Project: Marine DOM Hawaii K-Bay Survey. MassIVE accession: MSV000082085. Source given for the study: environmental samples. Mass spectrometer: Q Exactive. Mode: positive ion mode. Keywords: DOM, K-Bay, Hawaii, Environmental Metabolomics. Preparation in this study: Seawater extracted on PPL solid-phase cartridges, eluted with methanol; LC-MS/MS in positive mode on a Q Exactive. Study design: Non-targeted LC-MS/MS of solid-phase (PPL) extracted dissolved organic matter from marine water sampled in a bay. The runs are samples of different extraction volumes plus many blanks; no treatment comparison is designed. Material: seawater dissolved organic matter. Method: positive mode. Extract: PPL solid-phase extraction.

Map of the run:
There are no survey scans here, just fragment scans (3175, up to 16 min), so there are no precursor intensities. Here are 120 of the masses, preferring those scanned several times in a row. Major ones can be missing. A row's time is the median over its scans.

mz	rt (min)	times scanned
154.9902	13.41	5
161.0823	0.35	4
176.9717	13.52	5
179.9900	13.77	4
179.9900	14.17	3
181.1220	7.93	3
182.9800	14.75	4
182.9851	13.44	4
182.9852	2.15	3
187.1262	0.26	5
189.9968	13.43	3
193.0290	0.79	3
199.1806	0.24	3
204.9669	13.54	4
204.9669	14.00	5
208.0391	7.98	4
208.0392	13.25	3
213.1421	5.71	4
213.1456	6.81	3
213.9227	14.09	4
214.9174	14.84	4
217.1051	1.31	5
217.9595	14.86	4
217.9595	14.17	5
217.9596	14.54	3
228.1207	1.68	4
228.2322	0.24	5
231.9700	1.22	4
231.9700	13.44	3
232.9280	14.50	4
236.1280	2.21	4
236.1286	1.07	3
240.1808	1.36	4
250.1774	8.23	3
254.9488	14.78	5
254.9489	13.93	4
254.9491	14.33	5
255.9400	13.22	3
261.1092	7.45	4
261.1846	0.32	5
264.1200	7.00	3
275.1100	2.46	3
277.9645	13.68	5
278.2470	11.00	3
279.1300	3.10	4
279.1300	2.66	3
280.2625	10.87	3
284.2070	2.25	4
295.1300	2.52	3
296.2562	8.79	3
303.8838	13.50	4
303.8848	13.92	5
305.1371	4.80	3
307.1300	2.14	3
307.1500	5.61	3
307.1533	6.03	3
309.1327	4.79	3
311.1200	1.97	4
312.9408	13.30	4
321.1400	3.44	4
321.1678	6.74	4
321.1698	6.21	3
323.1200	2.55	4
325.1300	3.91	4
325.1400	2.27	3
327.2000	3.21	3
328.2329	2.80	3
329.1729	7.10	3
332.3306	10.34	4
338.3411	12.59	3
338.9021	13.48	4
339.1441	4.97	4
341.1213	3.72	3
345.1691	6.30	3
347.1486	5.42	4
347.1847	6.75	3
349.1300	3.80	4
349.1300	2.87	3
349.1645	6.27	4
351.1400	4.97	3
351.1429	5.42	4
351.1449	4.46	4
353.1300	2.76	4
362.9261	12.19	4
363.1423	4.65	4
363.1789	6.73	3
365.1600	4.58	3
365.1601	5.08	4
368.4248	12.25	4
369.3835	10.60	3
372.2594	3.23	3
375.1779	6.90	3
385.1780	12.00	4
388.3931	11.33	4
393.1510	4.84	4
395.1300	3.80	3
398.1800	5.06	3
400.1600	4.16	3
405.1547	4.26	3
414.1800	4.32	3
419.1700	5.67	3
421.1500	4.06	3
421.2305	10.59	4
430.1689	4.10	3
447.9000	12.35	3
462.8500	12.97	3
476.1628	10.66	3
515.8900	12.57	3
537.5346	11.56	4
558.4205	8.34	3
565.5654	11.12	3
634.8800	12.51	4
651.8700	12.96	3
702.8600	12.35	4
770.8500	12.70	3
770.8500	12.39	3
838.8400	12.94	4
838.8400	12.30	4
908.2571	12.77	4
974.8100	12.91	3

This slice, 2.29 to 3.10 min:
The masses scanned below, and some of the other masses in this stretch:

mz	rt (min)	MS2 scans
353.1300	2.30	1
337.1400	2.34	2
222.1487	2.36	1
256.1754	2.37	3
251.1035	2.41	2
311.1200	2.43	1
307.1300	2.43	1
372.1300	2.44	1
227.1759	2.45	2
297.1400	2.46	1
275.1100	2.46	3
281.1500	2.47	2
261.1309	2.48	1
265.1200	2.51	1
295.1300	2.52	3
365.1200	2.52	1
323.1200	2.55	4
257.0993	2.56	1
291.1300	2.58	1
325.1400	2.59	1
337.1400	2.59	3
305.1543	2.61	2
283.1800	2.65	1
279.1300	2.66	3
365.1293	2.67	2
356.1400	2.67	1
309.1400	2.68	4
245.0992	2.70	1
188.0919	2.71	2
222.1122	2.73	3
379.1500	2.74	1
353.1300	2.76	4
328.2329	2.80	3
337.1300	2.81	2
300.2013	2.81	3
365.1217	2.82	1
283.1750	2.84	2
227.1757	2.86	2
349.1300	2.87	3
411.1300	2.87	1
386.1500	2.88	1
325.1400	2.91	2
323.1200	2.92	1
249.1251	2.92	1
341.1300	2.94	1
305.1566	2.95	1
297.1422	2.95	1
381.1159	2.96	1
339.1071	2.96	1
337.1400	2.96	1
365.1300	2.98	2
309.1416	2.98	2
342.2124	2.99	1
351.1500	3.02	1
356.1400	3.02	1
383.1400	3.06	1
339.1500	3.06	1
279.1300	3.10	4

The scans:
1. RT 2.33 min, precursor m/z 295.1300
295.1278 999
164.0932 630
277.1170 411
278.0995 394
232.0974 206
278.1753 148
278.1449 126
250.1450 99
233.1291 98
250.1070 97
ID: Reads as calcium adduct ion (CaC11H24N2O3Na+).

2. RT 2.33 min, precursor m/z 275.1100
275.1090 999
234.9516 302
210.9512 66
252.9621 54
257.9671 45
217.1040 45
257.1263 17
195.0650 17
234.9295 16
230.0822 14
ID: Reads as inorganic or metal-containing ion.

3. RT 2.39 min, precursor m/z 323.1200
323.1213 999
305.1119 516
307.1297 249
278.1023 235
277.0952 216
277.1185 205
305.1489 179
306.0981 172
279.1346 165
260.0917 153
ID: Not annotated.

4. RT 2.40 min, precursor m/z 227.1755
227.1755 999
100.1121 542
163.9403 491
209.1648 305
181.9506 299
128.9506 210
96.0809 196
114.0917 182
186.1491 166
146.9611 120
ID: Ion formula probably C12H23N2O2+.

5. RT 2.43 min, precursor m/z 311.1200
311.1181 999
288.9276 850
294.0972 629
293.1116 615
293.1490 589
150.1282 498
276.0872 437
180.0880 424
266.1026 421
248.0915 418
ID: No annotation.

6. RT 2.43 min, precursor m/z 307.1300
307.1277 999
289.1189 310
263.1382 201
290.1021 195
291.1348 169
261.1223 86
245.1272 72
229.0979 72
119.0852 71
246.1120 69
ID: Ion formula probably C15H19N2O5+. A better scan would help confirm this.
Peak assignments:
- m/z 119.0852 C9H11+
- m/z 229.0979 C13H13N2O2+ loss of C2H6O3
- m/z 245.1272 C14H17N2O2+ loss of CH2O3
- m/z 246.1120 C14H16NO3+ loss of CH3NO2
- m/z 261.1223 C14H17N2O3+ loss of CH2O2
- m/z 263.1382 C14H19N2O3+ loss of CO2
- m/z 289.1189 C15H17N2O4+ loss of H2O
- m/z 290.1021 C15H16NO5+ loss of NH3
- m/z 307.1277 C15H19N2O5+ (precursor)

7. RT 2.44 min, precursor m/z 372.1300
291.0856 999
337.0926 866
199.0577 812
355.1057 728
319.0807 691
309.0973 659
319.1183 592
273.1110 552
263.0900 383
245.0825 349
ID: Ion formula probably C16H22NO9+. A better scan would help confirm this.
Peak assignments:
- m/z 263.0900 C14H15O5+
- m/z 291.0856 C15H15O6+
- m/z 309.0973 C15H17O7+ loss of CH5NO2
- m/z 319.0807 C16H15O7+ loss of 2 H2O + NH3
- m/z 337.0926 C16H17O8+ loss of H2O + NH3

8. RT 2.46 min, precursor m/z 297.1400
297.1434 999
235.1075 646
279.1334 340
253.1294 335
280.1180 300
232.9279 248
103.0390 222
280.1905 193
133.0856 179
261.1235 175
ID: Not annotated.

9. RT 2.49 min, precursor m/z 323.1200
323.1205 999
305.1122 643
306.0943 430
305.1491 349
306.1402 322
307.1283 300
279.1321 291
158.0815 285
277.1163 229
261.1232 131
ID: Ion formula probably C13H20N2NaO6+. This ion alone may not settle the call.
Peak assignments:
- m/z 158.0815 C7H12NO3+
- m/z 277.1163 C12H18N2NaO4+ loss of CH2O2
- m/z 279.1321 C12H20N2NaO4+ loss of CO2
- m/z 305.1122 C13H18N2NaO5+ loss of H2O
- m/z 306.0943 C13H17NNaO6+ loss of NH3
- m/z 323.1205 C13H20N2NaO6+ (precursor)

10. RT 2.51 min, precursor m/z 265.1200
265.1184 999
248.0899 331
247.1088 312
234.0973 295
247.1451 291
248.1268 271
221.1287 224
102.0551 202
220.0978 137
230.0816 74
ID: Mass differences fit H2O to 247.1088. Low-mass fragments fit 102.0551 C4H8NO2+.

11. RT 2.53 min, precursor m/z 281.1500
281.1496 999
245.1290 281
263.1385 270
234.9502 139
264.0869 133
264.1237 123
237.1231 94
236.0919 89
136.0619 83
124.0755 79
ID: Ion formula probably C14H21N2O4+. A better scan would help confirm this.
Peak assignments:
- m/z 124.0755 C7H10NO+
- m/z 236.0919 C12H14NO4+ loss of C2H7N
- m/z 237.1231 C12H17N2O3+ loss of C2H4O
- m/z 245.1290 C14H17N2O2+ loss of 2 H2O
- m/z 263.1385 C14H19N2O3+ loss of H2O
- m/z 264.1237 C14H18NO4+ loss of NH3
- m/z 281.1496 C14H21N2O4+ (precursor)

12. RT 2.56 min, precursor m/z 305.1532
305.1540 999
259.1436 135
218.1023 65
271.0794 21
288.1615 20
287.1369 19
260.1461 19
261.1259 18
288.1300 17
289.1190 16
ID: Unassigned.

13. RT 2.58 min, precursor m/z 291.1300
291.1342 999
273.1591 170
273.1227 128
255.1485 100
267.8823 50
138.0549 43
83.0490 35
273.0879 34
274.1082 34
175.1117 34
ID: Unknown.

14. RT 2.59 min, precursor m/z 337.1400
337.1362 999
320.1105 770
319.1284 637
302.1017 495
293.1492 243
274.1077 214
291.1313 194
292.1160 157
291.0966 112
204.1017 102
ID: Not annotated.

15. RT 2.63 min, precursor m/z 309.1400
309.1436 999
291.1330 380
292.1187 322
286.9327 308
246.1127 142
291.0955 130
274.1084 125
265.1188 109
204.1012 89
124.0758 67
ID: Reads as calcium adduct ion (CaC12H29O4S+).

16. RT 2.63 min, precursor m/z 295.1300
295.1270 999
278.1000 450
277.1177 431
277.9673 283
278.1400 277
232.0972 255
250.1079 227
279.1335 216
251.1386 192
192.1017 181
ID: Reads as calcium adduct ion (CaC11H24N2O3Na+).

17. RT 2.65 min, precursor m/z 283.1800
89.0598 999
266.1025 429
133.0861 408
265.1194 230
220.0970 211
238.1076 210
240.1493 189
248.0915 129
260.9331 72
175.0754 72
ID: Low-mass fragments fit 89.0598 C4H9O2+.

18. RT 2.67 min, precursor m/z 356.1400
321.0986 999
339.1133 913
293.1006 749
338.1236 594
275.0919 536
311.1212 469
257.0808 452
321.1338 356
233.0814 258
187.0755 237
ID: Mass differences fit NH3 to 339.1133.

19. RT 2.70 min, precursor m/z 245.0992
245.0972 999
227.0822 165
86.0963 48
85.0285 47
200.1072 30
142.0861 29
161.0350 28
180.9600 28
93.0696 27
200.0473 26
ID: Low-mass fragments fit 93.0696 C7H9+, 86.0963 C5H12N+.

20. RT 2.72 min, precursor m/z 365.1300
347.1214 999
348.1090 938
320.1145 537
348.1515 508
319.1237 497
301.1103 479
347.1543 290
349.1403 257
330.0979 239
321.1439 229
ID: Mass differences fit H2O to 347.1214, CH2O2 to 319.1237.

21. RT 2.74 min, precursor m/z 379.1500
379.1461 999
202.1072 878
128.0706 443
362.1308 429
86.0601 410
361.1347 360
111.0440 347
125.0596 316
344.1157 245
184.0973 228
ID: Low-mass fragments fit 86.0601 C4H8NO+.

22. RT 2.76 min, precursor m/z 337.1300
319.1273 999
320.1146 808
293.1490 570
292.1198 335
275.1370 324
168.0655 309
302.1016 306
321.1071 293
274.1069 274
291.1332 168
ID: Reads as metal adduct ion.

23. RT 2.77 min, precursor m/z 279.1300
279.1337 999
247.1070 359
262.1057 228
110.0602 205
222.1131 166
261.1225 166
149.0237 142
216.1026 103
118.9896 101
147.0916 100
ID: Unassigned.

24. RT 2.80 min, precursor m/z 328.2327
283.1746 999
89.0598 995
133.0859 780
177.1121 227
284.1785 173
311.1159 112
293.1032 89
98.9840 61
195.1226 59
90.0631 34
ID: Ion C14H34NO7+, likely [M+NH4]+ of C14H30O7; structure open. Class: Organooxygen compounds.
Peak assignments:
- m/z 89.0598 C4H9O2+
- m/z 133.0859 C6H13O3+
- m/z 177.1121 C8H17O4+
- m/z 195.1226 C8H19O5+
- m/z 283.1746 C12H27O7+ loss of C2H7N

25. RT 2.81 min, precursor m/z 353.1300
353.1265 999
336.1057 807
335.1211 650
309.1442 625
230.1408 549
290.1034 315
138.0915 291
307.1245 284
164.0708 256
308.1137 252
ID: Mass differences fit NH3 to 336.1057, H2O to 335.1211, CH2O2 to 307.1245.

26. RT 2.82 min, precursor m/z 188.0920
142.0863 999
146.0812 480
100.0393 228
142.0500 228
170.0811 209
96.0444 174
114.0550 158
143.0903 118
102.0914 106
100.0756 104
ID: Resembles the [M+H]+ spectrum of Arecoline (COC(=O)C1=CCCN(C)C1, m/z 156.1019); the precursor differs by +O2. That gives C8H13NO4 ([M+H]+). The link is tentative.
Peak assignments:
- m/z 100.0393 C4H6NO2+ loss of C4H8O2
- m/z 114.0550 C5H8NO2+ loss of C3H6O2
- m/z 142.0500 C6H8NO3+ loss of C2H6O
- m/z 142.0863 C7H12NO2+ loss of CH2O2
- m/z 146.0812 C6H12NO3+ loss of C2H2O

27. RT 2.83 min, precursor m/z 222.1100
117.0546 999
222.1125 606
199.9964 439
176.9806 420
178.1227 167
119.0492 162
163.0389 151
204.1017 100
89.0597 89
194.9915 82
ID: Low-mass fragments fit 117.0546 C5H9O3+, 89.0597 C4H9O2+.

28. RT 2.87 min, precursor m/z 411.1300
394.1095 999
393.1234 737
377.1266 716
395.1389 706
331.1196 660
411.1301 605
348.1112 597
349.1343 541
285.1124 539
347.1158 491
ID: Mass differences fit CH2O2 + H2O to 347.1158.

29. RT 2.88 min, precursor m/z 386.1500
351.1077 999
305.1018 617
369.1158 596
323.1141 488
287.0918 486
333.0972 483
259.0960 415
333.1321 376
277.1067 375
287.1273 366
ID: Unknown.

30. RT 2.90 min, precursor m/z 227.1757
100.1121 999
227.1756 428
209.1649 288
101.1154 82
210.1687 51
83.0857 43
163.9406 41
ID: Ion C12H23N2O2+, likely [M+H]+ of C12H22N2O2; structure open.
Peak assignments:
- m/z 83.0857 C6H11+
- m/z 100.1121 C6H14N+
- m/z 209.1649 C12H21N2O+ loss of H2O
- m/z 227.1756 C12H23N2O2+ (precursor)
Structure candidates for C12H22N2O2 [M+H]+, most likely first:
- 1,8-diazacyclotetradecane-2,7-dione, O=C1CCCCC(=O)NCCCCCCN1 (0.52)
- something else (0.48)

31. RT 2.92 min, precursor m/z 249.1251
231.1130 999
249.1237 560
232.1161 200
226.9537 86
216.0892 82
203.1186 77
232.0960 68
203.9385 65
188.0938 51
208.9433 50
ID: Ion C13H17N2O3+, likely [M+H]+ of C13H16N2O3; structure open.
Peak assignments:
- m/z 203.1186 C12H15N2O+ loss of CH2O2
- m/z 231.1130 C13H15N2O2+ loss of H2O
- m/z 232.0960 C13H14NO3+ loss of NH3
- m/z 249.1237 C13H17N2O3+ (precursor)
Structure candidates for C13H16N2O3 [M+H]+, most likely first:
- CC1=C(N2CC2)C(=O)C(CCO)=C(N2CC2)C1=O (0.07)
- Cc1c(CO)c2c(n1C)C(=O)C=C(N(C)C)C2=O (0.07)
- something else (0.86)

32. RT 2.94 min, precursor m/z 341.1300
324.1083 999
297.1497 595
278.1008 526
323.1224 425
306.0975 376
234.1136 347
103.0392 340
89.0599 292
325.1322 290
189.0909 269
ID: Reads as metal adduct ion.

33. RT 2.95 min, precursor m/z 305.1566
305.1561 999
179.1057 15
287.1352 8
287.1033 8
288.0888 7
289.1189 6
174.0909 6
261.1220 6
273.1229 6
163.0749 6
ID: Ion formula probably C12H26NaO7+. This ion alone may not settle the call.

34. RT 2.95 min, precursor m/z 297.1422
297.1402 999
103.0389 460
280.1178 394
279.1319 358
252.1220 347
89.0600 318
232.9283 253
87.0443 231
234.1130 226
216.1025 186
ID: Mass differences fit H2O to 279.1319, CH3NO to 252.1220. Low-mass fragments fit 103.0389 C4H7O3+, 89.0600 C4H9O2+, 87.0443 C4H7O2+.

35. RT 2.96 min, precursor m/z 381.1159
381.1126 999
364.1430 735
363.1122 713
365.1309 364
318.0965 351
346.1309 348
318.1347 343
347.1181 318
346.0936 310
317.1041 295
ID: Reads as metal adduct ion.

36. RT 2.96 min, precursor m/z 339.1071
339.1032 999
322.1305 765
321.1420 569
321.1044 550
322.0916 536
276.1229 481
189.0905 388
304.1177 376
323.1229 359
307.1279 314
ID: No confident match or formula.

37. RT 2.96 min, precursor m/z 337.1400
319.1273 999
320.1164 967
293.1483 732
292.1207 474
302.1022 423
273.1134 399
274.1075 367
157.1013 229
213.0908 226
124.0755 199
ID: Mass differences fit H2O + NH3 to 302.1022. Low-mass fragments fit 157.1013 C12H13+.

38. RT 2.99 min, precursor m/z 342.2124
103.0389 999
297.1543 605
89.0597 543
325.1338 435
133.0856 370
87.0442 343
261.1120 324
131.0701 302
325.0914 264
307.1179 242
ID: Ion formula C14H32NO8+; adduct and structure open.
Peak assignments:
- m/z 87.0442 C4H7O2+
- m/z 89.0597 C4H9O2+
- m/z 103.0389 C4H7O3+
- m/z 131.0701 C6H11O3+
- m/z 133.0856 C6H13O3+
- m/z 297.1543 C12H25O8+ loss of C2H7N

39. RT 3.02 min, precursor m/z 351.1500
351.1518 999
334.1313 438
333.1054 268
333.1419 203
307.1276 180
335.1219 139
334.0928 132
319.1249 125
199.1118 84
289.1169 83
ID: Mass differences fit CH4O to 319.1249.

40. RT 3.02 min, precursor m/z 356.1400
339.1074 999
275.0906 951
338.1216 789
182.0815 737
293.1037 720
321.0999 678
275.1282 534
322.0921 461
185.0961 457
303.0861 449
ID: Unassigned.

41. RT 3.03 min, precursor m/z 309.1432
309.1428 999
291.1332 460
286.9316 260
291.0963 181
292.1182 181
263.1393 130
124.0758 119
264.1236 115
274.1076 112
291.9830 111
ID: Ion formula probably C15H21N2O5+.
Peak assignments:
- m/z 124.0758 C7H10NO+
- m/z 263.1393 C14H19N2O3+ loss of CH2O2
- m/z 264.1236 C14H18NO4+ loss of CH3NO
- m/z 274.1076 C15H16NO4+ loss of H2O + NH3
- m/z 291.1332 C15H19N2O4+ loss of H2O
- m/z 292.1182 C15H18NO5+ loss of NH3
- m/z 309.1428 C15H21N2O5+ (precursor)

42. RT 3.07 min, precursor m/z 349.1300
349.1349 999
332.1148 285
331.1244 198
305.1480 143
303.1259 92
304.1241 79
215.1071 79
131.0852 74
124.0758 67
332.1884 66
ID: Mass differences fit CH2O2 to 303.1259. Low-mass fragments fit 131.0852 C10H11+.

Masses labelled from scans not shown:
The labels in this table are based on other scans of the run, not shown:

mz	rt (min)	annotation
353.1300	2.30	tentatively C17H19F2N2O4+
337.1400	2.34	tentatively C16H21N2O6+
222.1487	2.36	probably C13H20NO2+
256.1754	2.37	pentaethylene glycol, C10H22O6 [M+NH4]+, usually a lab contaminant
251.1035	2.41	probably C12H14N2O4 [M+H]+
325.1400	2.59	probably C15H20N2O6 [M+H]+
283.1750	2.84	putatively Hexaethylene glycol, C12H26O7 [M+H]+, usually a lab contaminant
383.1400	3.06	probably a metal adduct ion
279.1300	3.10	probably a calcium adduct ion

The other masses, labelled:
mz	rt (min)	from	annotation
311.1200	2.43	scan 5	unknown
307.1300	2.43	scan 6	tentatively C15H19N2O5+
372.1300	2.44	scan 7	tentatively C16H22NO9+
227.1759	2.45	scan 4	tentatively C12H23N2O2+
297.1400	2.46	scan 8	unknown
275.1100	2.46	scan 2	probably an inorganic or metal-containing ion
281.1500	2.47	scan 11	tentatively C14H21N2O4+
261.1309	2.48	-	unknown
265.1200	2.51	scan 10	unknown
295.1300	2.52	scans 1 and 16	probably a calcium adduct ion
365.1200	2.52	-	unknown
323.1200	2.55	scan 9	tentatively C13H20N2NaO6+
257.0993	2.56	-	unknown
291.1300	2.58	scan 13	unknown
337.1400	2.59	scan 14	unknown
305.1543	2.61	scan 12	unknown
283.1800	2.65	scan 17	unknown
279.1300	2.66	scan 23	unknown
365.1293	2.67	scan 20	unknown
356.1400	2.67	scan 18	unknown
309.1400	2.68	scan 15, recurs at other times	probably a calcium adduct ion (perhaps background, or a peak's tail)
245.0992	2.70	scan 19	unknown
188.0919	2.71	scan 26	probably C8H13NO4 [M+H]+
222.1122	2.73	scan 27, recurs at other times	unknown (perhaps background, or a peak's tail)
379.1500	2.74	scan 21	unknown
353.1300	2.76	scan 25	unknown
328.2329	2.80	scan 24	probably C14H30O7 [M+NH4]+, in a PEG-type series, so probably a contaminant
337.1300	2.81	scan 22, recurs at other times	probably a metal adduct ion (perhaps background, or a peak's tail)
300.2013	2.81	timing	probably [M+NH4]+ of the molecule that gives 283.1750 (putatively Hexaethylene glycol), usually a lab contaminant
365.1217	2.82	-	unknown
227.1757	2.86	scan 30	probably C12H22N2O2 [M+H]+
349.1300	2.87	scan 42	unknown
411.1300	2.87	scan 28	unknown
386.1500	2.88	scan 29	unknown
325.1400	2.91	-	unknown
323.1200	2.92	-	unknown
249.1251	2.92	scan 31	probably C13H16N2O3 [M+H]+
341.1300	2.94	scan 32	probably a metal adduct ion
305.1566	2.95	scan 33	tentatively C12H26NaO7+
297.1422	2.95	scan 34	unknown
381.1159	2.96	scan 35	probably a metal adduct ion
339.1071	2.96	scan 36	unknown
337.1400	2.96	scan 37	unknown
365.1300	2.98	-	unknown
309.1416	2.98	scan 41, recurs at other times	tentatively C15H21N2O5+ (perhaps background, or a peak's tail)
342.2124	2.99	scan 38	C14H32NO8+
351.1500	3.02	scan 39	unknown
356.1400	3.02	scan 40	unknown
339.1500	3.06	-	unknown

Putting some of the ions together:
- At 2.84 min, 2 masses probably come from one molecule, putatively Hexaethylene glycol (C12H26O7), usually a lab contaminant: 283.1750 [M+H]+ and 300.2013 [M+NH4]+.